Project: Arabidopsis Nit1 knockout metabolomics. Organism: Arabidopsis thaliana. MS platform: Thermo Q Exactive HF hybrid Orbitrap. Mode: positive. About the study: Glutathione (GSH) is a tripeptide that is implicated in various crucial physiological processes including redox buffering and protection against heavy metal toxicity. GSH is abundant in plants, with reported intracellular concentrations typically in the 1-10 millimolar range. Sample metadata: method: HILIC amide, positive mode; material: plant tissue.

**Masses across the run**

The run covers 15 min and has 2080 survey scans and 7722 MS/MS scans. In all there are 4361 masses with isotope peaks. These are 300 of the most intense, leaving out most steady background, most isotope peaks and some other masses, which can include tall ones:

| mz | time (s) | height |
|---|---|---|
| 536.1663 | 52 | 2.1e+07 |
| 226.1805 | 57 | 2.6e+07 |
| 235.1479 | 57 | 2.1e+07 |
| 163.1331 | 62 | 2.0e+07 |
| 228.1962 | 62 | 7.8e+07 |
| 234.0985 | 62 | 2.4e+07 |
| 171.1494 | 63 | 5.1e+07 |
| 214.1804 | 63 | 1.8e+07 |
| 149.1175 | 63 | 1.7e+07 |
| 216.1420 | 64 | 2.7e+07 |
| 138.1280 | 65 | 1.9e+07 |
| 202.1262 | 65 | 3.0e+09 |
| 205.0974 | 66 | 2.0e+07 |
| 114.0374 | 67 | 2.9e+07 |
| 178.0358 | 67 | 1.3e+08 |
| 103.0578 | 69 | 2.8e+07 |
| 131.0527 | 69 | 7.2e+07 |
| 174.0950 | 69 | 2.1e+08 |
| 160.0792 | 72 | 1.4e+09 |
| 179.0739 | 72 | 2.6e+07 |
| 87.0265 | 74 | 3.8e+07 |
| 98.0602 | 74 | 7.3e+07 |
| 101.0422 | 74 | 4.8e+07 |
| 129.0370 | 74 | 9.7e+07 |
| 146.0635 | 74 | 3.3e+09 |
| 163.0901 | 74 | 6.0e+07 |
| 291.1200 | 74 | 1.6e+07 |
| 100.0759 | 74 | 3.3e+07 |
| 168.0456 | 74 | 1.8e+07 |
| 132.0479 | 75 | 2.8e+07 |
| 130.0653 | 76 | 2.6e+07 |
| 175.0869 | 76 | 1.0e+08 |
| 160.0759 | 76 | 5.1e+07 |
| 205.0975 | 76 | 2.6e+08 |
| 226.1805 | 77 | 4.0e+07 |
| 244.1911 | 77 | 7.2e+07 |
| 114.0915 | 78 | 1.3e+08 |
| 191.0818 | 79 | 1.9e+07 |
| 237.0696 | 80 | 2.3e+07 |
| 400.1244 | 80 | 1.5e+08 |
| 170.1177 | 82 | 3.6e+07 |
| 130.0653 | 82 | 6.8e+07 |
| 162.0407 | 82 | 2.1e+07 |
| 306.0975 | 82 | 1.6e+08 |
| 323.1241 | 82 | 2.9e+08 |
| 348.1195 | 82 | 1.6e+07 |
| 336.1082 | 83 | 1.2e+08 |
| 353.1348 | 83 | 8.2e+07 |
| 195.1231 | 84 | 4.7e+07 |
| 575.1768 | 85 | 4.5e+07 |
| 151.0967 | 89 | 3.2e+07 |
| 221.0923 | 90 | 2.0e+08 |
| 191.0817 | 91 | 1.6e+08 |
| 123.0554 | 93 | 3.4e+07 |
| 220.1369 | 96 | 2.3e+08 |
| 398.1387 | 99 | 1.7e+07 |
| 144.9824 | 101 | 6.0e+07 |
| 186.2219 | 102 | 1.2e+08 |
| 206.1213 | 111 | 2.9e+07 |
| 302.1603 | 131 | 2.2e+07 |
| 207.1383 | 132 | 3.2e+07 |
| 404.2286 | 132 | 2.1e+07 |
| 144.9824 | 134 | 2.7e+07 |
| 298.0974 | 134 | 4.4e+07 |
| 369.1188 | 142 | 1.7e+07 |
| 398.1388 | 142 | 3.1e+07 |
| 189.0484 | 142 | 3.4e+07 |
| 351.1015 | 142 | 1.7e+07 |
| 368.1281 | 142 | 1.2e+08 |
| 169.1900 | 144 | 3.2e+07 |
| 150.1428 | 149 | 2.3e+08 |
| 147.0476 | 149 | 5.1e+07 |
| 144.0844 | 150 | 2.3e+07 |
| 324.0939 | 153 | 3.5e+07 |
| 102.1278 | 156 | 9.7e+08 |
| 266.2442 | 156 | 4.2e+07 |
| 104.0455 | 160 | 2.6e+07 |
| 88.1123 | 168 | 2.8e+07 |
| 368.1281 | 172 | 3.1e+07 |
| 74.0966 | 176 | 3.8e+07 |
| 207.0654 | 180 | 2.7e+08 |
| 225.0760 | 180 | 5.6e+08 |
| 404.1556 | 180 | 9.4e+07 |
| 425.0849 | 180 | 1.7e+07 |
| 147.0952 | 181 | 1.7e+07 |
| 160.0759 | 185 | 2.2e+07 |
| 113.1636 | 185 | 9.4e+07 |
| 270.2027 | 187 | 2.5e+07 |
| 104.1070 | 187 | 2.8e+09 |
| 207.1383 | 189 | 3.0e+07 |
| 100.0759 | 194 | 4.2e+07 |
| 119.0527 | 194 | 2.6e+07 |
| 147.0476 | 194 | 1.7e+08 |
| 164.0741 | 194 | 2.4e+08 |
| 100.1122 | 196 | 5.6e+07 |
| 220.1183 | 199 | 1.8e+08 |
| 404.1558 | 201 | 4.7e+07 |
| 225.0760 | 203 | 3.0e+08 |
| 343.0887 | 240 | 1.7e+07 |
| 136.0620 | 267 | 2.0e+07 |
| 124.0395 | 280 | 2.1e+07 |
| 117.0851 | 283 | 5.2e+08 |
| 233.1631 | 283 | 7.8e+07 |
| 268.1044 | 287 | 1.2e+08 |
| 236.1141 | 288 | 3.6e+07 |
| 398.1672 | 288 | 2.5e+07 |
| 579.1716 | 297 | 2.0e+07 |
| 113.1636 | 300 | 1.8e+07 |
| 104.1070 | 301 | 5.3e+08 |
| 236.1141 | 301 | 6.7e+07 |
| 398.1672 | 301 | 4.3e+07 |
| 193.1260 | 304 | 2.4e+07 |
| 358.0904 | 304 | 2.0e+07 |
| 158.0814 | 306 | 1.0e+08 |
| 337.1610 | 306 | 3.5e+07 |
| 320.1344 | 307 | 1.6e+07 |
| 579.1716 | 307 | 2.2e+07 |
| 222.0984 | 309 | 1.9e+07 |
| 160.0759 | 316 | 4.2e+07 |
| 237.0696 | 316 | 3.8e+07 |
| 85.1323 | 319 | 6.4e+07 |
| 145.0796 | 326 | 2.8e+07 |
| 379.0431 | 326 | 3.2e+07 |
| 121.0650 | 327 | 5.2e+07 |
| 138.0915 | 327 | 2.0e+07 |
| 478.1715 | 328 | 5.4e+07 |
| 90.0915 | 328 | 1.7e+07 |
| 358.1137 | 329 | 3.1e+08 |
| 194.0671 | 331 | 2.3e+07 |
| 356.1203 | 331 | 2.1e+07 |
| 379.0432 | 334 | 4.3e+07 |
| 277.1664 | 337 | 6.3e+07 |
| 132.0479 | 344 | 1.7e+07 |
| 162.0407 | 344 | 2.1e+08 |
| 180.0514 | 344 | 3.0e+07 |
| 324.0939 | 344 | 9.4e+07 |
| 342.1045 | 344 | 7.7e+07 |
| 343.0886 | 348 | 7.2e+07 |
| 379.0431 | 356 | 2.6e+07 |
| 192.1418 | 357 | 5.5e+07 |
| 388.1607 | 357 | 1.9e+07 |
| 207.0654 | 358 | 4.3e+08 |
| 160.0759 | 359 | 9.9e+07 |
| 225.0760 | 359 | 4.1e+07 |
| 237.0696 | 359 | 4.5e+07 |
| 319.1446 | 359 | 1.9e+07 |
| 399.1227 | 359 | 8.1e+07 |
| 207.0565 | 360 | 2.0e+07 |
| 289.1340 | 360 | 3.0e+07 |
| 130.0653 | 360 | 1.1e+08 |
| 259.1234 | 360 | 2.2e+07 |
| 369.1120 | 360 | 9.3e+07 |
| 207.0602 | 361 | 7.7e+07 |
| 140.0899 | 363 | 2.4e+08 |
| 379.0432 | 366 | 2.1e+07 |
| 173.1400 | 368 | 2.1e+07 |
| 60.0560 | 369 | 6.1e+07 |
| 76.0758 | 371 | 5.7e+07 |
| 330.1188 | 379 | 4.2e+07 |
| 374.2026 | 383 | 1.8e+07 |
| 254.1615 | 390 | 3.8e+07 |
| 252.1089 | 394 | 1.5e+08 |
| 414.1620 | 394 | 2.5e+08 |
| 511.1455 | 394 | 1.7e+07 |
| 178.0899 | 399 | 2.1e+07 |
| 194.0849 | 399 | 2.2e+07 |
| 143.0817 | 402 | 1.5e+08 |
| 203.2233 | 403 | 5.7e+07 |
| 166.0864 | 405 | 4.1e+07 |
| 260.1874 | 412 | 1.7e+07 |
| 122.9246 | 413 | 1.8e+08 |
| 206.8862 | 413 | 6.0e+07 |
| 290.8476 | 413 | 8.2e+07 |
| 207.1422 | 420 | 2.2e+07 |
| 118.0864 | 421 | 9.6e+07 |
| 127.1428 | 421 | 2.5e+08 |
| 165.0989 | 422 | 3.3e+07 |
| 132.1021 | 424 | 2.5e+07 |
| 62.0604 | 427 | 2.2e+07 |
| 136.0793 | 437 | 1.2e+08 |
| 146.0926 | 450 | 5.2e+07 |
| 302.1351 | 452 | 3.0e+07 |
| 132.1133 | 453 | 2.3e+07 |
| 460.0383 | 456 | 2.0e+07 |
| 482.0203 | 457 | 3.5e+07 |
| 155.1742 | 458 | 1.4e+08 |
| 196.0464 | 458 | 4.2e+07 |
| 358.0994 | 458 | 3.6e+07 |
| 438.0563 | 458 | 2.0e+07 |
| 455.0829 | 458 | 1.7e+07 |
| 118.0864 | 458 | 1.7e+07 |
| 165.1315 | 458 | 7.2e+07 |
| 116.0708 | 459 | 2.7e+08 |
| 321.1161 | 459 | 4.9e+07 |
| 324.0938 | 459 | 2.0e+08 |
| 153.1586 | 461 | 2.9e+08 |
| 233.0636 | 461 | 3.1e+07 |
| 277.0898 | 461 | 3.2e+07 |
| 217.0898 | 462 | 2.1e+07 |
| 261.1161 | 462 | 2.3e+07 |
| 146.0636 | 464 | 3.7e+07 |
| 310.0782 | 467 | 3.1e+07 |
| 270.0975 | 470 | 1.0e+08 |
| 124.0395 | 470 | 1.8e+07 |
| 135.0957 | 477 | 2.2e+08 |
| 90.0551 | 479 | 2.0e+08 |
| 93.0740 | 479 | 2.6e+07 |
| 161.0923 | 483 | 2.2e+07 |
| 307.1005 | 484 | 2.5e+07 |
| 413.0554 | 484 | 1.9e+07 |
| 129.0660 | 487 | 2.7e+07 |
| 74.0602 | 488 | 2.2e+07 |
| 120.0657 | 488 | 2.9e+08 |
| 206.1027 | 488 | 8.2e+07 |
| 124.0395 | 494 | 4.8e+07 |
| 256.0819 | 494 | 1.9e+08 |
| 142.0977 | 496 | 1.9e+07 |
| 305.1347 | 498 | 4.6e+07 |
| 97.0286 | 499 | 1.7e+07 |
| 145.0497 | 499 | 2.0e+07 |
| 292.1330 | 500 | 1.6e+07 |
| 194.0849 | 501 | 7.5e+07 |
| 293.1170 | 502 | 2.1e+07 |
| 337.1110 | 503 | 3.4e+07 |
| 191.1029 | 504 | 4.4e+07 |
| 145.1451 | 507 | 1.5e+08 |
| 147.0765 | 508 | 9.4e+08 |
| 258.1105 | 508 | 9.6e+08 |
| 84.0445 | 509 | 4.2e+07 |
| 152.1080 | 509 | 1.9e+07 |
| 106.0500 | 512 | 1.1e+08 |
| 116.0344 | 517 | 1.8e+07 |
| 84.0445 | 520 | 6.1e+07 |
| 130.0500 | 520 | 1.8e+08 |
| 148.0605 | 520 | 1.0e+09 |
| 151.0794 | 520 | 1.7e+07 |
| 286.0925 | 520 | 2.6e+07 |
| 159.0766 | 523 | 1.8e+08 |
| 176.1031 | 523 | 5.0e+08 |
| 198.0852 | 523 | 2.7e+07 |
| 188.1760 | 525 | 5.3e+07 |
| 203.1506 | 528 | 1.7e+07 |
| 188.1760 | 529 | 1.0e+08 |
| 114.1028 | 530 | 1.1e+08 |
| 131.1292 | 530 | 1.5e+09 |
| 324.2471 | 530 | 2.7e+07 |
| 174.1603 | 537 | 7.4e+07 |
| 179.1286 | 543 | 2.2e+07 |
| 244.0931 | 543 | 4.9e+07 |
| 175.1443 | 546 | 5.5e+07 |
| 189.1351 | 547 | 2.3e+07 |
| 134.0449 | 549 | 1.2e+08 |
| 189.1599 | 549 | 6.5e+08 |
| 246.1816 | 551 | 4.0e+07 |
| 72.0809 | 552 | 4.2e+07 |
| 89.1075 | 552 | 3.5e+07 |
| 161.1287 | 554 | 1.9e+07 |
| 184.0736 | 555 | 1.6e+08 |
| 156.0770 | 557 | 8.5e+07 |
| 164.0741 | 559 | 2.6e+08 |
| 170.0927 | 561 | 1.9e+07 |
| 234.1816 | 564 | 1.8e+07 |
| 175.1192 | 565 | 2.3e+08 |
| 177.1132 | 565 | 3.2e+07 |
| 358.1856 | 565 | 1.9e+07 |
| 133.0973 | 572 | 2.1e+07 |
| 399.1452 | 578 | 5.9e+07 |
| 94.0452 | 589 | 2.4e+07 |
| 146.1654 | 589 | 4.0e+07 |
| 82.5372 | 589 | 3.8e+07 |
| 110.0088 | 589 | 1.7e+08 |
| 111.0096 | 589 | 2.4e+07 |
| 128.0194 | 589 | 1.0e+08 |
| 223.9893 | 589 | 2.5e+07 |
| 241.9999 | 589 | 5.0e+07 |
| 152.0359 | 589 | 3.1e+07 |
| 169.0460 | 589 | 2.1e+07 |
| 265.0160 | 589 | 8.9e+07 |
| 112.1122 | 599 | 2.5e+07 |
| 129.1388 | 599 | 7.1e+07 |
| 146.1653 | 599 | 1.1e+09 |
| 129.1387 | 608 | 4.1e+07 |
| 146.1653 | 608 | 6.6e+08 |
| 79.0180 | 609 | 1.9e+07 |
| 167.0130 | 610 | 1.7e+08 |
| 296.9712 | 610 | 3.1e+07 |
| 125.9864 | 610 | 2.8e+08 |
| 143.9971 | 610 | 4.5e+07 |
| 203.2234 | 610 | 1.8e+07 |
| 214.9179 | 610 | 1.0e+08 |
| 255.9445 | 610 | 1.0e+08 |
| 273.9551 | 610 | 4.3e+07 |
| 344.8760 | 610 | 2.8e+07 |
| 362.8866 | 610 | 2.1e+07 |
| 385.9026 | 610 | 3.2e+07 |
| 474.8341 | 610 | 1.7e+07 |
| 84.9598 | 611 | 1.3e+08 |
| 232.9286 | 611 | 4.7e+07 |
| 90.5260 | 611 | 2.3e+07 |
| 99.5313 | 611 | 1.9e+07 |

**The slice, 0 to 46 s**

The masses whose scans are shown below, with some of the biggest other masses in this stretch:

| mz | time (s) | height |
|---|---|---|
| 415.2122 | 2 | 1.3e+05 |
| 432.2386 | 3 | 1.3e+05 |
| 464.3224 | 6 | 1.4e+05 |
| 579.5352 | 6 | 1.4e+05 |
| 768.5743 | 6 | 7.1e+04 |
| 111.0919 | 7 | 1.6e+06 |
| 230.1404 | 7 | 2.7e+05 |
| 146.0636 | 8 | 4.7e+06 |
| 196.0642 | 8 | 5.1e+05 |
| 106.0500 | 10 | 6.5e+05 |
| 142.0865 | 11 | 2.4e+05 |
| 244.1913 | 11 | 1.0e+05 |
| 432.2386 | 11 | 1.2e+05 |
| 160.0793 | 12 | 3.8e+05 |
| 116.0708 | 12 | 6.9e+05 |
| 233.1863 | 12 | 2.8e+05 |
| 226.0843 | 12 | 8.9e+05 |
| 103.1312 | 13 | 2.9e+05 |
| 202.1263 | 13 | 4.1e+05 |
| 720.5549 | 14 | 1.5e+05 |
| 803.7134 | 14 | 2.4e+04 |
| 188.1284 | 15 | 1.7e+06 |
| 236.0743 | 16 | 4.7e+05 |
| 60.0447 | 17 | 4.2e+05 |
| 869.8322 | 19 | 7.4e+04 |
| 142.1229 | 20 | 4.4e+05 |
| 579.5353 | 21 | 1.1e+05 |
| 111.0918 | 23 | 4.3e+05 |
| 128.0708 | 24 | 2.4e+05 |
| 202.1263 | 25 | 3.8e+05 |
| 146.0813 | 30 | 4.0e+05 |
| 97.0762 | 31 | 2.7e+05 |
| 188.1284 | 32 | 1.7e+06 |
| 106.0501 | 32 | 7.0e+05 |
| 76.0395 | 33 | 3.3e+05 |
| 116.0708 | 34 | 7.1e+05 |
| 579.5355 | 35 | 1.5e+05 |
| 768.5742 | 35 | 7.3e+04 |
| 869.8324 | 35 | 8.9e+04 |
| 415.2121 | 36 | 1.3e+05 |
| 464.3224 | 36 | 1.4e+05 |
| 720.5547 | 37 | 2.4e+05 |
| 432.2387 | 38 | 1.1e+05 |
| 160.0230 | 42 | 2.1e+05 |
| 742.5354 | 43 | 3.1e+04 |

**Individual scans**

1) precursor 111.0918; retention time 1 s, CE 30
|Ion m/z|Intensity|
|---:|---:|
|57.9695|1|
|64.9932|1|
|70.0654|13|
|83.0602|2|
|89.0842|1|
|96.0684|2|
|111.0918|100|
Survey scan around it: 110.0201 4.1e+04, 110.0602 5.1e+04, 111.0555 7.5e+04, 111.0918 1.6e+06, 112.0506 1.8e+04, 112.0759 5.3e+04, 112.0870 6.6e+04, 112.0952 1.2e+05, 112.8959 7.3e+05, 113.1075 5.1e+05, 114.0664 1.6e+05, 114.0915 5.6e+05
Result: Composition C6H11N2+; not identified further.
Peak assignments: m/z 70.0654 C4H8N+ (C2H3N lost); m/z 83.0602 C4H7N2+ (C2H4 lost); m/z 111.0918 C6H11N2+ precursor

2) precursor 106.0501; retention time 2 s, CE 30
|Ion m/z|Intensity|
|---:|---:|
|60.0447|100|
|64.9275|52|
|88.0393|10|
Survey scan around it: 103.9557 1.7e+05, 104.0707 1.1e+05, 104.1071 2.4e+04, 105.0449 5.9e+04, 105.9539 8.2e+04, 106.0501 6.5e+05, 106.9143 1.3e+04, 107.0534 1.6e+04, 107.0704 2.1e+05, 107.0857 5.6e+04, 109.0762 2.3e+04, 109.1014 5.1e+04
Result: Likely formula C3H7NO3 ([M+H]+, ion C3H8NO3+).
Peak assignments: m/z 60.0447 C2H6NO+ (CH2O2 lost); m/z 88.0393 C3H6NO2+ (H2O lost)
Possible structures for C3H7NO3 [M+H]+ (probability): SERINE, NC(CO)C(=O)O, p=41%; not listed, p=59%

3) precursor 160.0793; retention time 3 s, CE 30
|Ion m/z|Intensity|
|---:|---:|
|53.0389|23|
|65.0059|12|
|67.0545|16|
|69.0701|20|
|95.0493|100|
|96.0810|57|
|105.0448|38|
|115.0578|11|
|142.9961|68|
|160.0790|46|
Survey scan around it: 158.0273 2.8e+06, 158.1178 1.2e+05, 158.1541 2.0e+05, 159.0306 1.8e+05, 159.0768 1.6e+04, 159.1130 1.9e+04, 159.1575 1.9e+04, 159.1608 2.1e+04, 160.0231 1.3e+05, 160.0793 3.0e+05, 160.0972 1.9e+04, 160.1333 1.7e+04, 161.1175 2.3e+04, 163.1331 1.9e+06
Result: [M+H]+ of C7H13NOS; a weak lead is 6-methylsulfinylhexanenitrile, C[S+]([O-])CCCCCC#N or something close to it.
Peak assignments: m/z 53.0389 C4H5+ (C3H9NOS lost); m/z 65.0059 CH5OS+ (C6H9N lost); m/z 67.0545 C5H7+ (C2H7NOS lost); m/z 69.0701 C5H9+ (C2H5NOS lost); m/z 95.0493 C6H7O+; m/z 96.0810 C6H10N+ (CH4OS lost); m/z 115.0578 C6H11S+ (CH3NO lost); m/z 160.0790 C7H14NOS+ precursor
Possible structures for C7H13NOS [M+H]+ (probability): 6-methylsulfinylhexanenitrile, C[S+]([O-])CCCCCC#N, p=37%; 6-(methylthio)hexanenitrile oxide, CSCCCCCC#[N+][O-], p=7%; not listed, p=56%

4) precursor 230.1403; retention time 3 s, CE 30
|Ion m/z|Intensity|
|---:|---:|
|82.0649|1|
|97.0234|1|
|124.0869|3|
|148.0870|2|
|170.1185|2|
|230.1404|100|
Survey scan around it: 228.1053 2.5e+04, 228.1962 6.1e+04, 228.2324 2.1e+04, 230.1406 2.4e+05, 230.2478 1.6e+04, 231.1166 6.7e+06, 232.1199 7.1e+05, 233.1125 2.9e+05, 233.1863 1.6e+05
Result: Ion formula probably C12H16N5+. A better scan would help confirm this.
Peak assignments: m/z 82.0649 C5H8N+ (C7H8N4 lost); m/z 124.0869 C6H10N3+ (C6H6N2 lost); m/z 148.0870 C8H10N3+ (C4H6N2 lost); m/z 230.1404 C12H16N5+ precursor

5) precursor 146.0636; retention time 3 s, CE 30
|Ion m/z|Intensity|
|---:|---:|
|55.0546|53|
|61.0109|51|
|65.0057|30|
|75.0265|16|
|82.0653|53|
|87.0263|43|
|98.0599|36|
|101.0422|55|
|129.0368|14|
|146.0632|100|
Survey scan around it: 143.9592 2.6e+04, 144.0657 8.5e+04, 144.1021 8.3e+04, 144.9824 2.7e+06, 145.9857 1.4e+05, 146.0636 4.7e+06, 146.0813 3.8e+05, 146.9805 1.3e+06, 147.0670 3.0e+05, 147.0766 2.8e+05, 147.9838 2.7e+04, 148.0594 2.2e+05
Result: Composition C6H12NOS+; not identified further. Likely class: Sulfoxides.
Peak assignments: m/z 55.0546 C4H7+ (C2H5NOS lost); m/z 61.0109 C2H5S+ (C4H7NO lost); m/z 65.0057 CH5OS+ (C5H7N lost); m/z 75.0265 C3H7S+ (C3H5NO lost); m/z 82.0653 C5H8N+ (CH4OS lost); m/z 87.0263 C4H7S+ (C2H5NO lost); m/z 98.0599 C5H8NO+ (CH4S lost); m/z 101.0422 C5H9S+ (CH3NO lost); m/z 129.0368 C6H9OS+ (NH3 lost); m/z 146.0632 C6H12NOS+ precursor

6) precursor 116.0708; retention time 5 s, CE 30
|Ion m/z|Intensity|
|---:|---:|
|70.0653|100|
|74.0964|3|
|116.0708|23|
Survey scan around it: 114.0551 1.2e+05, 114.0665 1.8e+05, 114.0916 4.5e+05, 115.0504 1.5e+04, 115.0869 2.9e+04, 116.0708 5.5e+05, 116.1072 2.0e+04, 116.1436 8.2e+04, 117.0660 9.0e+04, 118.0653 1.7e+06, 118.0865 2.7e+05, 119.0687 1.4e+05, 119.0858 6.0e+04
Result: Likely formula C5H9NO2 ([M+H]+, ion C5H10NO2+).
Peak assignments: m/z 70.0653 C4H8N+ (CH2O2 lost); m/z 116.0708 C5H10NO2+ precursor
Possible structures for C5H9NO2 [M+H]+ (probability): Proline, O=C(O)C1CCCN1, p=36%; Allylglycine, C=CCC(N)C(=O)O, p=3%; not listed, p=61%

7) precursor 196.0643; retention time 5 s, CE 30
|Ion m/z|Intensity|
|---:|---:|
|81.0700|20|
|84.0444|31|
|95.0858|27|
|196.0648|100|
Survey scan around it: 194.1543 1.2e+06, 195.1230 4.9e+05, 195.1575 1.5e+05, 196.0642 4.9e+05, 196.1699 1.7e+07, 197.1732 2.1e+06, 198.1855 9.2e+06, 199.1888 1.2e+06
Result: [M+H]+ of C6H13NO4S, probably MES, O=S(=O)(O)CCN1CCOCC1. A better scan would help confirm this. The spectrum may be mixed.
Peak assignments: m/z 81.0700 C6H9+; m/z 84.0444 C4H6NO+; m/z 196.0648 C6H14NO4S+ precursor
Possible structures for C6H13NO4S [M+H]+ (probability): MES, O=S(=O)(O)CCN1CCOCC1, p=88%; not listed, p=12%

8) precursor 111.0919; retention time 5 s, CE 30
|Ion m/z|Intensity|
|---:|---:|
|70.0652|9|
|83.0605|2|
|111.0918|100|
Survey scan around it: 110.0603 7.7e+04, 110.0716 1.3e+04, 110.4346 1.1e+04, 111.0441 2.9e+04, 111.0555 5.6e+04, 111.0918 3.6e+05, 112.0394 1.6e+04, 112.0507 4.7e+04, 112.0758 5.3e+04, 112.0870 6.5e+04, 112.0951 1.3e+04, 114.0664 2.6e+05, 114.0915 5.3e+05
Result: Composition C6H11N2+; not identified further.
Peak assignments: m/z 70.0652 C4H8N+ (C2H3N lost); m/z 83.0605 C4H7N2+ (C2H4 lost); m/z 111.0918 C6H11N2+ precursor

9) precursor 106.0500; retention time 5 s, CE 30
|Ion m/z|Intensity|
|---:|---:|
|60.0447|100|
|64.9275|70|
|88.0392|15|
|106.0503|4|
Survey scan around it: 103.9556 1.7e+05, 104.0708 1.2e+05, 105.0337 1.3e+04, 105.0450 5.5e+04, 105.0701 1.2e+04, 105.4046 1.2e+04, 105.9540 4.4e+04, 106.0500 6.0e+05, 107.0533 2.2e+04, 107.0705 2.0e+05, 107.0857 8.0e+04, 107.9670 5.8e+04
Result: Likely formula C3H7NO3 ([M+H]+, ion C3H8NO3+).
Peak assignments: m/z 60.0447 C2H6NO+ (CH2O2 lost); m/z 88.0392 C3H6NO2+ (H2O lost); m/z 106.0503 C3H8NO3+ precursor
Possible structures for C3H7NO3 [M+H]+ (probability): SERINE, NC(CO)C(=O)O, p=41%; not listed, p=59%

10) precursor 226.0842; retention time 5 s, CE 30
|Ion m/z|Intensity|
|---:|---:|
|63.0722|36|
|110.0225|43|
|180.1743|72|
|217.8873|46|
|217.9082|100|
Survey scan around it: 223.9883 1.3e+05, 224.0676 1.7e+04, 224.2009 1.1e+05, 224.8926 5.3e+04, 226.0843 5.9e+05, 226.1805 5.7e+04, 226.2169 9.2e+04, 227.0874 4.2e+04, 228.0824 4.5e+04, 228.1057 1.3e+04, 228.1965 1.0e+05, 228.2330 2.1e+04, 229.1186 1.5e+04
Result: Composition C9H17KNO3+; not identified further. This ion alone may not settle the call.

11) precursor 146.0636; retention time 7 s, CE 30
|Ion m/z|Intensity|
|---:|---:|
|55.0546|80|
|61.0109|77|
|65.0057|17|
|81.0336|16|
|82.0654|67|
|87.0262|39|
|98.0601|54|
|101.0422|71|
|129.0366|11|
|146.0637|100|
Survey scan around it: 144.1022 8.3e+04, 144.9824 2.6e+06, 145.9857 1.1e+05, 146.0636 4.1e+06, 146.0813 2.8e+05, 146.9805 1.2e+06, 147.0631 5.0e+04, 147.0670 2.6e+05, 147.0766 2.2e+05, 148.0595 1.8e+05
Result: Composition C6H12NOS+; not identified further.
Peak assignments: m/z 55.0546 C4H7+ (C2H5NOS lost); m/z 61.0109 C2H5S+ (C4H7NO lost); m/z 65.0057 CH5OS+ (C5H7N lost); m/z 81.0336 C5H5O+; m/z 82.0654 C5H8N+ (CH4OS lost); m/z 87.0262 C4H7S+ (C2H5NO lost); m/z 98.0601 C5H8NO+ (CH4S lost); m/z 101.0422 C5H9S+ (CH3NO lost); m/z 129.0366 C6H9OS+ (NH3 lost); m/z 146.0637 C6H12NOS+ precursor

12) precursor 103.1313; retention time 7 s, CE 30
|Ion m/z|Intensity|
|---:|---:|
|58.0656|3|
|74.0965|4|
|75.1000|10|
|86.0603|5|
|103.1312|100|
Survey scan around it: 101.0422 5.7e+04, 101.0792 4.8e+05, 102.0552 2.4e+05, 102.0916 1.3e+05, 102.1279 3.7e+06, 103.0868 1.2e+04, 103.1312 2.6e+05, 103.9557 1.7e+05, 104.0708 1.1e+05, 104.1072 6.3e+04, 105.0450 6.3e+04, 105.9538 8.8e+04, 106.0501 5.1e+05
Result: Composition C6H16N+; not identified further. The selected precursor is its M+1 isotope peak.

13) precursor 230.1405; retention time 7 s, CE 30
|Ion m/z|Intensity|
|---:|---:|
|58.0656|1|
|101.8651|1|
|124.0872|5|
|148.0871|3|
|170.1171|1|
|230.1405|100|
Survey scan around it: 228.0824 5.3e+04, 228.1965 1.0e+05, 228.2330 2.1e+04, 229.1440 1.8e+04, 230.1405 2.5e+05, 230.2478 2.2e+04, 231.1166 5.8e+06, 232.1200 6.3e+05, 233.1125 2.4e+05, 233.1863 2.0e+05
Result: Composition C12H16N5+; not identified further. A better scan would help confirm this.
Peak assignments: m/z 58.0656 C3H8N+ (C9H8N4 lost); m/z 124.0872 C6H10N3+ (C6H6N2 lost); m/z 148.0871 C8H10N3+ (C4H6N2 lost); m/z 230.1405 C12H16N5+ precursor

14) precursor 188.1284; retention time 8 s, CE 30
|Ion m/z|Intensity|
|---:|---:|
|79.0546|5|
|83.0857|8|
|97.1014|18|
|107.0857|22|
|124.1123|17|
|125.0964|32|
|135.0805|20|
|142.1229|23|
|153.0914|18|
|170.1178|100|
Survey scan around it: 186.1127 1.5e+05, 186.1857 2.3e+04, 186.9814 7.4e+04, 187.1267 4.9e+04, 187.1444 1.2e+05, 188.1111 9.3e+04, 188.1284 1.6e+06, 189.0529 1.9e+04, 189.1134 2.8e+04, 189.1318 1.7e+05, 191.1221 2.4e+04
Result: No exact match. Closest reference: Azelaic acid, O=C(O)CCCCCCCC(=O)O ([M+H]+ 189.1121), shifted by -0.9840 (+HN -O). Ion C9H18NO3+, neutral C9H17NO3. Treat the relationship as a lead only.
Peak assignments: m/z 79.0546 C6H7+; m/z 83.0857 C6H11+ (C3H7NO3 lost); m/z 97.1014 C7H13+ (C2H5NO3 lost); m/z 107.0857 C8H11+; m/z 124.1123 C8H14N+ (CH2O2 + H2O lost); m/z 125.0964 C8H13O+ (CH5NO2 lost); m/z 135.0805 C9H11O+ (2 H2O + NH3 lost); m/z 142.1229 C8H16NO+ (CH2O2 lost); m/z 153.0914 C9H13O2+ (H2O + NH3 lost); m/z 170.1178 C9H16NO2+ (H2O lost)

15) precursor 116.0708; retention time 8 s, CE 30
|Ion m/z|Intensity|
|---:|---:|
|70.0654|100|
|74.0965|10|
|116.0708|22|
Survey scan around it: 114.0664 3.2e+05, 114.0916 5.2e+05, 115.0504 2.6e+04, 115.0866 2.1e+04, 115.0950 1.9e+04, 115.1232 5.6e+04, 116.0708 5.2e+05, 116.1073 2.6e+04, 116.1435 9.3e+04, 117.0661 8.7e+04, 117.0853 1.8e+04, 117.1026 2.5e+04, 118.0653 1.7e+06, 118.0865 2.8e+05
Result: Likely formula C5H9NO2 ([M+H]+, ion C5H10NO2+). Likely class: Carboxylic acids and derivatives.
Peak assignments: m/z 70.0654 C4H8N+ (CH2O2 lost); m/z 116.0708 C5H10NO2+ precursor
Possible structures for C5H9NO2 [M+H]+ (probability): Proline, O=C(O)C1CCCN1, p=36%; not listed, p=64%

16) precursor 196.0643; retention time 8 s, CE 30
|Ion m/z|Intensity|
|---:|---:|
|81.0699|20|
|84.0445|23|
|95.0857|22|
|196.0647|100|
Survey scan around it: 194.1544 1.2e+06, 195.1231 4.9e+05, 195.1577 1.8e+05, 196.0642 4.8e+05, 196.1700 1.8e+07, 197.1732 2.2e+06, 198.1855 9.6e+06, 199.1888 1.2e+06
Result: [M+H]+ of C6H13NO4S, probably MES, O=S(=O)(O)CCN1CCOCC1. A better scan would help confirm this. The spectrum may be mixed.
Peak assignments: m/z 81.0699 C6H9+; m/z 84.0445 C4H6NO+; m/z 196.0647 C6H14NO4S+ precursor
Possible structures for C6H13NO4S [M+H]+ (probability): MES, O=S(=O)(O)CCN1CCOCC1, p=88%; not listed, p=12%

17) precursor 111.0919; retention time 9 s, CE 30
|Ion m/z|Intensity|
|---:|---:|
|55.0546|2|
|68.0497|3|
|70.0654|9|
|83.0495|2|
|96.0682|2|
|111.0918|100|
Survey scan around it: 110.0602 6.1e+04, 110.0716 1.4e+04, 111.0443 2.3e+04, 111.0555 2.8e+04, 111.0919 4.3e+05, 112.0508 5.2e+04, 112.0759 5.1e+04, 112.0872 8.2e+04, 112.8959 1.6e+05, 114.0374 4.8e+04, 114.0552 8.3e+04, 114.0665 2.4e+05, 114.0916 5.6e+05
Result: Composition C6H11N2+; not identified further.
Peak assignments: m/z 55.0546 C4H7+ (C2H4N2 lost); m/z 68.0497 C4H6N+ (C2H5N lost); m/z 70.0654 C4H8N+ (C2H3N lost); m/z 111.0918 C6H11N2+ precursor

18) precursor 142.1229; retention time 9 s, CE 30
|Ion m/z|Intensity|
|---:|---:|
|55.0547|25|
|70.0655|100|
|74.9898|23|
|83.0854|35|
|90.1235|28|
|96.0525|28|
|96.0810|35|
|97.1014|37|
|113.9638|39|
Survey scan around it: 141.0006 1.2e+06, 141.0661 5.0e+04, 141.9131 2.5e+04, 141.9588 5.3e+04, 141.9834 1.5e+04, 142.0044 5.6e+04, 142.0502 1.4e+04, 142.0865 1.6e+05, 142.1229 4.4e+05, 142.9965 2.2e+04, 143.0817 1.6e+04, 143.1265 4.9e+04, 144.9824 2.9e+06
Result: Composition C8H16NO+; not identified further.
Peak assignments: m/z 55.0547 C4H7+ (C4H9NO lost); m/z 70.0655 C4H8N+ (C4H8O lost); m/z 83.0854 C6H11+ (C2H5NO lost); m/z 96.0810 C6H10N+ (C2H6O lost); m/z 97.1014 C7H13+ (CH3NO lost)
Possible structures for C8H17NO2 [M+H-H2O]+ (probability): Pregabalin, CC(C)CC(CN)CC(=O)O, p=18%; not listed, p=82%

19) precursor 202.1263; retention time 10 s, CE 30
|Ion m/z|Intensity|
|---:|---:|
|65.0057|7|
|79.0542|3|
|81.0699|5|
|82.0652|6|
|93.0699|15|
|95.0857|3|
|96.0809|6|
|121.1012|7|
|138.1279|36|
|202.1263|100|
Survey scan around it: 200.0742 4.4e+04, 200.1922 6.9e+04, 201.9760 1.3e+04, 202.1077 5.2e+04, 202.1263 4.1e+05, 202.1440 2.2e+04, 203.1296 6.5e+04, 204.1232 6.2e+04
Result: 9-methanesulfinylnonanenitrile, C[S+]([O-])CCCCCCCCC#N or a close isomer (C10H19NOS, [M+H]+). Likely class: Sulfoxides.
Peak assignments: m/z 65.0057 CH5OS+ (C9H15N lost); m/z 79.0542 C6H7+; m/z 81.0699 C6H9+ (C4H11NOS lost); m/z 82.0652 C5H8N+ (C5H12OS lost); m/z 93.0699 C7H9+; m/z 95.0857 C7H11+ (C3H9NOS lost); m/z 96.0809 C6H10N+ (C4H10OS lost); m/z 121.1012 C9H13+; m/z 138.1279 C9H16N+ (CH4OS lost); m/z 202.1263 C10H20NOS+ precursor
Possible structures for C10H19NOS [M+H]+ (probability): 9-methanesulfinylnonanenitrile, C[S+]([O-])CCCCCCCCC#N, p=47%; not listed, p=53%

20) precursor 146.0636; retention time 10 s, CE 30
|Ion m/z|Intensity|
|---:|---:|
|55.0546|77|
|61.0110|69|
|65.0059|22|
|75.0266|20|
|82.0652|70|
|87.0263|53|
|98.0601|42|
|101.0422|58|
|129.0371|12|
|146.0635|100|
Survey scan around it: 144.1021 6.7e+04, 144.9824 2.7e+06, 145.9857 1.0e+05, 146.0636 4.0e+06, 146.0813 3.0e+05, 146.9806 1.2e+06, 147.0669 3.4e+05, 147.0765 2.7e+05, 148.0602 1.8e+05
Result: Composition C6H12NOS+; not identified further. Likely class: Sulfoxides.
Peak assignments: m/z 55.0546 C4H7+ (C2H5NOS lost); m/z 61.0110 C2H5S+ (C4H7NO lost); m/z 65.0059 CH5OS+ (C5H7N lost); m/z 75.0266 C3H7S+ (C3H5NO lost); m/z 82.0652 C5H8N+ (CH4OS lost); m/z 87.0263 C4H7S+ (C2H5NO lost); m/z 98.0601 C5H8NO+ (CH4S lost); m/z 101.0422 C5H9S+ (CH3NO lost); m/z 129.0371 C6H9OS+ (NH3 lost); m/z 146.0635 C6H12NOS+ precursor

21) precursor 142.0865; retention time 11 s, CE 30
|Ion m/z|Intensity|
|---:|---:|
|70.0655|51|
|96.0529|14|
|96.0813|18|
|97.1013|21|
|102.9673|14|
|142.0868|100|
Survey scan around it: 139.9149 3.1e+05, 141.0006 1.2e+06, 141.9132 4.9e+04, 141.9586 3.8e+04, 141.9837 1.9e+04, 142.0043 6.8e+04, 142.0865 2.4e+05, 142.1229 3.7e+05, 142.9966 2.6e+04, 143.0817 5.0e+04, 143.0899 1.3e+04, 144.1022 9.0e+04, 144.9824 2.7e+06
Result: Composition C7H12NO2+; not identified further.
Peak assignments: m/z 70.0655 C4H8N+ (C3H4O2 lost); m/z 96.0813 C6H10N+ (CH2O2 lost); m/z 142.0868 C7H12NO2+ precursor
Possible structures for C7H11NO2 [M+H]+ (probability): 1-(1-hydroxypyrrolidin-2-yl)prop-2-en-1-one, C=CC(=O)C1CCCN1O, p=5%; 1-pyrrolidin-2-ylpropane-1,2-dione, CC(=O)C(=O)C1CCCN1, p=3%; 3-hydroxy-1-[(2S)-pyrrolidin-2-yl]prop-2-en-1-one, O=C(C=CO)C1CCCN1, p=3%; not listed, p=89%

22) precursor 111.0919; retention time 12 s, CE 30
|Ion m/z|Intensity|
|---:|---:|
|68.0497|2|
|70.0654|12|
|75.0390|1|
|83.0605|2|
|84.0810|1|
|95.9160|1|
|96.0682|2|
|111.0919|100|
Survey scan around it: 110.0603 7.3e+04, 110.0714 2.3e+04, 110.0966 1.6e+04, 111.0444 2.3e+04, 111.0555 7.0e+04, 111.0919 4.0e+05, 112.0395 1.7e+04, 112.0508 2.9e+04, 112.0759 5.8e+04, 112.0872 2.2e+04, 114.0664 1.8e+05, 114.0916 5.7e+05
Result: Composition C6H11N2+; not identified further.
Peak assignments: m/z 68.0497 C4H6N+ (C2H5N lost); m/z 70.0654 C4H8N+ (C2H3N lost); m/z 83.0605 C4H7N2+ (C2H4 lost); m/z 84.0810 C5H10N+ (HCN lost); m/z 111.0919 C6H11N2+ precursor

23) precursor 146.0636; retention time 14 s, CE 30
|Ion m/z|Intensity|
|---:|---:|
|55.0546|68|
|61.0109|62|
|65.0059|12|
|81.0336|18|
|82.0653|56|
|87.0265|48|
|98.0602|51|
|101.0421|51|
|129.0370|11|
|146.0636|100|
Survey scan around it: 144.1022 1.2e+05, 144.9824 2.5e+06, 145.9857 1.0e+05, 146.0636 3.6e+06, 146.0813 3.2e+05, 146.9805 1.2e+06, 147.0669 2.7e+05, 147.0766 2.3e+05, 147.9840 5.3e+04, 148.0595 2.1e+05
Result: Composition C6H12NOS+; not identified further. Likely class: Sulfoxides.
Peak assignments: m/z 55.0546 C4H7+ (C2H5NOS lost); m/z 61.0109 C2H5S+ (C4H7NO lost); m/z 65.0059 CH5OS+ (C5H7N lost); m/z 81.0336 C5H5O+; m/z 82.0653 C5H8N+ (CH4OS lost); m/z 87.0265 C4H7S+ (C2H5NO lost); m/z 98.0602 C5H8NO+ (CH4S lost); m/z 101.0421 C5H9S+ (CH3NO lost); m/z 129.0370 C6H9OS+ (NH3 lost); m/z 146.0636 C6H12NOS+ precursor

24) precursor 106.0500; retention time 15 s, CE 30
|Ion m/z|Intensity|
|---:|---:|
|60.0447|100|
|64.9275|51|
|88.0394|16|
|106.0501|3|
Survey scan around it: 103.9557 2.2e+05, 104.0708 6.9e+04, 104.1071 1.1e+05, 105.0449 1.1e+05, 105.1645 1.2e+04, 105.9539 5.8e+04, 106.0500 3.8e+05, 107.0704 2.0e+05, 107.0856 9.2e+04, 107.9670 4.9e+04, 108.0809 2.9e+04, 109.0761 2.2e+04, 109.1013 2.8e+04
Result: Likely formula C3H7NO3 ([M+H]+, ion C3H8NO3+). Likely class: Carboxylic acids and derivatives.
Peak assignments: m/z 60.0447 C2H6NO+ (CH2O2 lost); m/z 88.0394 C3H6NO2+ (H2O lost); m/z 106.0501 C3H8NO3+ precursor
Possible structures for C3H7NO3 [M+H]+ (probability): SERINE, NC(CO)C(=O)O, p=41%; not listed, p=59%

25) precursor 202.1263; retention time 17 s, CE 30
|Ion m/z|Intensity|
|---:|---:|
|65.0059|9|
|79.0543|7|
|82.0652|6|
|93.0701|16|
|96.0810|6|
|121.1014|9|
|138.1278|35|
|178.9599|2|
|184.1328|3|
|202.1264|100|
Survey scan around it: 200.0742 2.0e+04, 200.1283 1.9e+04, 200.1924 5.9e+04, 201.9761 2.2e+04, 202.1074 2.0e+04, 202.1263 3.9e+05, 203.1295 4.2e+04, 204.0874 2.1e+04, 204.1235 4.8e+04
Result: Level 2: 9-methanesulfinylnonanenitrile | C10H19NOS | [M+H]+ | CS(=O)CCCCCCCCC#N.
Peak assignments: m/z 79.0543 C6H7+; m/z 82.0652 C5H8N+ (*CCCCC#N); m/z 93.0701 C7H9+; m/z 96.0810 C6H10N+ (*CCCCCC#N); m/z 121.1014 C9H13+; m/z 138.1278 C9H16N+ (*CCCCCCCCC#N); m/z 202.1264 C10H20NOS+ precursor

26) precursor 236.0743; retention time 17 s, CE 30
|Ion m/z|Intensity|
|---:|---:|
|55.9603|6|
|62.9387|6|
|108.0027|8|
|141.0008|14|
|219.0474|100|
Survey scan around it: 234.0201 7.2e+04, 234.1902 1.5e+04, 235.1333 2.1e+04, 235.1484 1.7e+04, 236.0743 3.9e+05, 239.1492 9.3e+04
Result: Composition C12H14NO2S+; not identified further.
Peak assignments: m/z 141.0008 C6H5O2S+ (C6H9N lost); m/z 219.0474 C12H11O2S+ (NH3 lost)

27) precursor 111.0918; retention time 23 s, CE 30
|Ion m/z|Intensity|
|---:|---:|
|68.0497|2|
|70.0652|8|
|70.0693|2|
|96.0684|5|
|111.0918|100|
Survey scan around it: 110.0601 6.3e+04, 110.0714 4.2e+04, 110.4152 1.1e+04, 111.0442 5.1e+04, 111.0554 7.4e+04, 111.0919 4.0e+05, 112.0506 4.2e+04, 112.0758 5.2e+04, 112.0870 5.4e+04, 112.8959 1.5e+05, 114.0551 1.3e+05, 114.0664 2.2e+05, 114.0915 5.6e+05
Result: Composition C6H11N2+; not identified further.
Peak assignments: m/z 68.0497 C4H6N+ (C2H5N lost); m/z 70.0652 C4H8N+ (C2H3N lost); m/z 111.0918 C6H11N2+ precursor

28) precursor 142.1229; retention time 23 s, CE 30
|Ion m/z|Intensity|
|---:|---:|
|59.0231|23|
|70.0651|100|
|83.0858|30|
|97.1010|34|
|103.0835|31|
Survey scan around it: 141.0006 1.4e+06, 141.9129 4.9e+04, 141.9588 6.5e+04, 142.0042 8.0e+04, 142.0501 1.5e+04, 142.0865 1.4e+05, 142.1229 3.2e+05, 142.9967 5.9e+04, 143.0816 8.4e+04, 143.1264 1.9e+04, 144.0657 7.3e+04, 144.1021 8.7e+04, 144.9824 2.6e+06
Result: Composition C8H16NO+; not identified further.
Peak assignments: m/z 70.0651 C4H8N+ (C4H8O lost); m/z 83.0858 C6H11+ (C2H5NO lost); m/z 97.1010 C7H13+ (CH3NO lost)

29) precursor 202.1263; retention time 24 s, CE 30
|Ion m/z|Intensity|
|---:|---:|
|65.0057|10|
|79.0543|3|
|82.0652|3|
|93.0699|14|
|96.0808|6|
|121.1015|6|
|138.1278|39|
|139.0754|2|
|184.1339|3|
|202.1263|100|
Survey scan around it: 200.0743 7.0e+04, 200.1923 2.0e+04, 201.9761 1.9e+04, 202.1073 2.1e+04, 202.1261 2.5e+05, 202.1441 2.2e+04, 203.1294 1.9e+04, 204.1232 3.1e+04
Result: 9-methanesulfinylnonanenitrile, C[S+]([O-])CCCCCCCCC#N or a close isomer (C10H19NOS, [M+H]+).
Peak assignments: m/z 65.0057 CH5OS+ (C9H15N lost); m/z 79.0543 C6H7+; m/z 82.0652 C5H8N+ (C5H12OS lost); m/z 93.0699 C7H9+; m/z 96.0808 C6H10N+ (C4H10OS lost); m/z 121.1015 C9H13+; m/z 138.1278 C9H16N+ (CH4OS lost); m/z 202.1263 C10H20NOS+ precursor
Possible structures for C10H19NOS [M+H]+ (probability): 9-methanesulfinylnonanenitrile, C[S+]([O-])CCCCCCCCC#N, p=47%; not listed, p=53%

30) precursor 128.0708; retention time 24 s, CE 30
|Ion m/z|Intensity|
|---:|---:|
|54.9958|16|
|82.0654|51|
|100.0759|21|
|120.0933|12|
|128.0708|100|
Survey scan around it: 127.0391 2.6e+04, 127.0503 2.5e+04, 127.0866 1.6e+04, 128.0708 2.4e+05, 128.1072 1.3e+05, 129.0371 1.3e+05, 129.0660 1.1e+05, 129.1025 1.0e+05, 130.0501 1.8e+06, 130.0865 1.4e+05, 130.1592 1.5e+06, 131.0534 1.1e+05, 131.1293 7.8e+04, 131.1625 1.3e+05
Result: Composition C6H10NO2+; not identified further. Likely class: Carboxylic acids and derivatives.
Peak assignments: m/z 82.0654 C5H8N+ (CH2O2 lost); m/z 100.0759 C5H10NO+ (CO lost); m/z 128.0708 C6H10NO2+ precursor
Possible structures for C6H9NO2 [M+H]+ (probability): 3,5-dimethyl-2,3-dihydro-1,4-oxazin-6-one, CC1=NC(C)COC1=O, p=28%; 2-azabicyclo[3.1.0]hexan-1-yl formate, O=COC12CC1CCN2, p=4%; not listed, p=68%

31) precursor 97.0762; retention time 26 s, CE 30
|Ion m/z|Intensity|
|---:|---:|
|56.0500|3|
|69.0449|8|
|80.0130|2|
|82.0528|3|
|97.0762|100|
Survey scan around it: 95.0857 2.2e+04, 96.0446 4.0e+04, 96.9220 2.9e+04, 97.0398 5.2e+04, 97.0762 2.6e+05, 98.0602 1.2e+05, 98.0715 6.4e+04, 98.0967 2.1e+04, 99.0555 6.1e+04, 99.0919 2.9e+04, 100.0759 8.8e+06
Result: Composition C5H9N2+; not identified further.
Peak assignments: m/z 56.0500 C3H6N+ (C2H3N lost); m/z 69.0449 C3H5N2+ (C2H4 lost); m/z 97.0762 C5H9N2+ precursor

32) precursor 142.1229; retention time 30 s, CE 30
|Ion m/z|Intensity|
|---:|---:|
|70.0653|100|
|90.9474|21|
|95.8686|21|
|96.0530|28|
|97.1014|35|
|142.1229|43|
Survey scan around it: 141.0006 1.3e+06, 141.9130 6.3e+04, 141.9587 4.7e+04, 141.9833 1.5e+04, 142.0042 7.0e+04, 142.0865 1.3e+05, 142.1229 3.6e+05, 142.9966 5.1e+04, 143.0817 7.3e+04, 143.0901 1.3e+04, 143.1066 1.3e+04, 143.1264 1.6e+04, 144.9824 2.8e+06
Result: Composition C8H16NO+; not identified further.
Peak assignments: m/z 70.0653 C4H8N+ (C4H8O lost); m/z 97.1014 C7H13+ (CH3NO lost); m/z 142.1229 C8H16NO+ precursor

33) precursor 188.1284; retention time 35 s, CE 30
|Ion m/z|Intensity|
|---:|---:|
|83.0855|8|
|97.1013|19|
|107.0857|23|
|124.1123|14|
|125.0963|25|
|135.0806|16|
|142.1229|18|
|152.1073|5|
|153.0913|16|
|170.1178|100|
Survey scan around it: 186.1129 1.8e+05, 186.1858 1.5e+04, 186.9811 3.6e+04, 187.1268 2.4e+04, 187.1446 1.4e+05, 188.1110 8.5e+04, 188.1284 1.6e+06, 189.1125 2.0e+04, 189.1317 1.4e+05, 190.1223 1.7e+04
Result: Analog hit: Azelaic acid | O=C(O)CCCCCCCC(=O)O | [M+H]+ | delta -0.9840 | +HN -O. Ion C9H18NO3+, neutral C9H17NO3. Most simply O replaced by NH (such as acid to amide), position undetermined. The link is tentative.
Peak assignments: m/z 83.0855 C6H11+ (C3H7NO3 lost); m/z 97.1013 C7H13+ (C2H5NO3 lost); m/z 107.0857 C8H11+; m/z 124.1123 C8H14N+ (CH2O2 + H2O lost); m/z 125.0963 C8H13O+ (CH5NO2 lost); m/z 135.0806 C9H11O+ (2 H2O + NH3 lost); m/z 142.1229 C8H16NO+ (CH2O2 lost); m/z 152.1073 C9H14NO+ (2 H2O lost); m/z 153.0913 C9H13O2+ (H2O + NH3 lost); m/z 170.1178 C9H16NO2+ (H2O lost)

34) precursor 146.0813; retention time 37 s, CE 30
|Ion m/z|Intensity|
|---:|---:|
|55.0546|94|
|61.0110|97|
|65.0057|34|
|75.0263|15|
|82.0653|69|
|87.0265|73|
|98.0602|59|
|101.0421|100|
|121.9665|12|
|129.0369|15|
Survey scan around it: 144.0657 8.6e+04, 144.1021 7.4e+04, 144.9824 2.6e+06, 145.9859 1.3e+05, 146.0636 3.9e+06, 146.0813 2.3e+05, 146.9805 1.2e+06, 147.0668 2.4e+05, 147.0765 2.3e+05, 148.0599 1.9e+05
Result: Composition C6H12NO3+; not identified further. The spectrum may be mixed.

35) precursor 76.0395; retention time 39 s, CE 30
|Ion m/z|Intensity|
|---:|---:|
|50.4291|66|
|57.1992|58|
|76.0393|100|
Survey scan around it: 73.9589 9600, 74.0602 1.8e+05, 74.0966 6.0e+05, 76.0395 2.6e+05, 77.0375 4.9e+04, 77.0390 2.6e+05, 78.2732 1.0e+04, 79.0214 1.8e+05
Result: Ion formula probably C2H6NO2+. A better scan would help confirm this. Much of the strong signal is not assigned to this ion.

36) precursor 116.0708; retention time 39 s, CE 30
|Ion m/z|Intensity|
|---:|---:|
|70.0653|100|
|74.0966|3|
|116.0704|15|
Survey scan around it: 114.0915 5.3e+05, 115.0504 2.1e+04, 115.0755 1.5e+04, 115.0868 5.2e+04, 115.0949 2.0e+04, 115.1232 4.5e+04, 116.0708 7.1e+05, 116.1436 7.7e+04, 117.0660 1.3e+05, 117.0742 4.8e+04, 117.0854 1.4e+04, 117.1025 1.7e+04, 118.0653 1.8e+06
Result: Likely formula C5H9NO2 ([M+H]+, ion C5H10NO2+). Likely class: Carboxylic acids and derivatives.
Peak assignments: m/z 70.0653 C4H8N+ (CH2O2 lost); m/z 116.0704 C5H10NO2+ precursor
Possible structures for C5H9NO2 [M+H]+ (probability): Proline, O=C(O)C1CCCN1, p=37%; not listed, p=63%

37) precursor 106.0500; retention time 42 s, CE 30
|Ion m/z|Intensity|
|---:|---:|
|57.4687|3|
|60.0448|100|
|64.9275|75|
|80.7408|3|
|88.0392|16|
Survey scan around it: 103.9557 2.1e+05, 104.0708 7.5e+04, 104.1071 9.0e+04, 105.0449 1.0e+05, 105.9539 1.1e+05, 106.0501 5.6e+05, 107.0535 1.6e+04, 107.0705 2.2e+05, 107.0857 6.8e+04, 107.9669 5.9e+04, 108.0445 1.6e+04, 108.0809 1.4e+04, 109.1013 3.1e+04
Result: Likely formula C3H7NO3 ([M+H]+, ion C3H8NO3+). Likely class: Carboxylic acids and derivatives.
Peak assignments: m/z 60.0448 C2H6NO+ (CH2O2 lost); m/z 88.0392 C3H6NO2+ (H2O lost)
Possible structures for C3H7NO3 [M+H]+ (probability): SERINE, NC(CO)C(=O)O, p=41%; not listed, p=59%

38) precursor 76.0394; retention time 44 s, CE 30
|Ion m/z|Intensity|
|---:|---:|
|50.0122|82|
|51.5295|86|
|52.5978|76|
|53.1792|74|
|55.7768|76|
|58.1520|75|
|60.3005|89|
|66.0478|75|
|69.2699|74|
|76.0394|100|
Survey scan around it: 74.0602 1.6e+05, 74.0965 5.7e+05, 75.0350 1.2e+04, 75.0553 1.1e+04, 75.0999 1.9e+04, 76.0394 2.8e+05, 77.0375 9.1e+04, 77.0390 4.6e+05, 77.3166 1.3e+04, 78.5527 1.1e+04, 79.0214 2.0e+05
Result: Ion formula probably C2H6NO2+. Much of the strong signal is not assigned to this ion.

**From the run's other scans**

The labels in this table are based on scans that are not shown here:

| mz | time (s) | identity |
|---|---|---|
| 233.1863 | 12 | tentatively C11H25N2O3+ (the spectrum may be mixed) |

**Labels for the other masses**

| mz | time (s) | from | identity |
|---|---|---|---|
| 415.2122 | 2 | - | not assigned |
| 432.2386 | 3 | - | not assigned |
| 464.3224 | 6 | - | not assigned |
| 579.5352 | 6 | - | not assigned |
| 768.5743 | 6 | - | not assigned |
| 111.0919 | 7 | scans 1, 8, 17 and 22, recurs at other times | C6H11N2+ (perhaps background, or a peak's tail) |
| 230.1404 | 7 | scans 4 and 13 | tentatively C12H16N5+ |
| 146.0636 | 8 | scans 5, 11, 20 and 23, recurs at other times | C6H12NOS+ (perhaps background, or a peak's tail) |
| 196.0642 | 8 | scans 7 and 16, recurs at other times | likely MES, C6H13NO4S [M+H]+ (the spectrum may be mixed), usually a lab contaminant (perhaps background, or a peak's tail) |
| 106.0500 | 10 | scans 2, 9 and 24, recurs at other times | probably C3H7NO3 [M+H]+ (perhaps background, or a peak's tail) |
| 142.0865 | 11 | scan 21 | C7H12NO2+ |
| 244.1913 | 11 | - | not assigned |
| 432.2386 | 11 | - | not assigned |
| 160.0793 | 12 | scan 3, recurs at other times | tentatively 6-methylsulfinylhexanenitrile or an isomer, C7H13NOS [M+H]+ (perhaps background, or a peak's tail) |
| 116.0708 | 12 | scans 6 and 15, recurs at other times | probably C5H9NO2 [M+H]+ (perhaps background, or a peak's tail) |
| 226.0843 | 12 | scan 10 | probably C9H17KNO3+ |
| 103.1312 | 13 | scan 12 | perhaps an isotope peak of C6H16N+ |
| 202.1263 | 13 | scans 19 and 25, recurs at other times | 9-methanesulfinylnonanenitrile or an isomer, C10H19NOS [M+H]+ (perhaps background, or a peak's tail) |
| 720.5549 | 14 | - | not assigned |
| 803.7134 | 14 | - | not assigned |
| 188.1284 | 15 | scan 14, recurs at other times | probably C9H17NO3 [M+H]+ (perhaps background, or a peak's tail) |
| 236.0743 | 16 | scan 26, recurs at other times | C12H14NO2S+ (perhaps background, or a peak's tail) |
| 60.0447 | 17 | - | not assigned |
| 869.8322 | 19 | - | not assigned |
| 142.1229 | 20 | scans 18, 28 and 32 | C8H16NO+ |
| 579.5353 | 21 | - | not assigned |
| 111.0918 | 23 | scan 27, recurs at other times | C6H11N2+ (perhaps background, or a peak's tail) |
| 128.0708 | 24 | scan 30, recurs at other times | C6H10NO2+ (perhaps background, or a peak's tail) |
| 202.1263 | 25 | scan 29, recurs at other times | 9-methanesulfinylnonanenitrile or an isomer, C10H19NOS [M+H]+ (perhaps background, or a peak's tail) |
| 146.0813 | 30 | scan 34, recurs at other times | probably C6H12NO3+ (the spectrum may be mixed) (perhaps background, or a peak's tail) |
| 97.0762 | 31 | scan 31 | C5H9N2+ |
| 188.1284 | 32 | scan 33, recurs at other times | probably C9H17NO3 [M+H]+ (perhaps background, or a peak's tail) |
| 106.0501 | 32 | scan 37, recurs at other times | probably C3H7NO3 [M+H]+ (perhaps background, or a peak's tail) |
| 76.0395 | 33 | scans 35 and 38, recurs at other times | tentatively C2H6NO2+ (the spectrum may be mixed) (perhaps background, or a peak's tail) |
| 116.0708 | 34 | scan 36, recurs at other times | probably C5H9NO2 [M+H]+ (perhaps background, or a peak's tail) |
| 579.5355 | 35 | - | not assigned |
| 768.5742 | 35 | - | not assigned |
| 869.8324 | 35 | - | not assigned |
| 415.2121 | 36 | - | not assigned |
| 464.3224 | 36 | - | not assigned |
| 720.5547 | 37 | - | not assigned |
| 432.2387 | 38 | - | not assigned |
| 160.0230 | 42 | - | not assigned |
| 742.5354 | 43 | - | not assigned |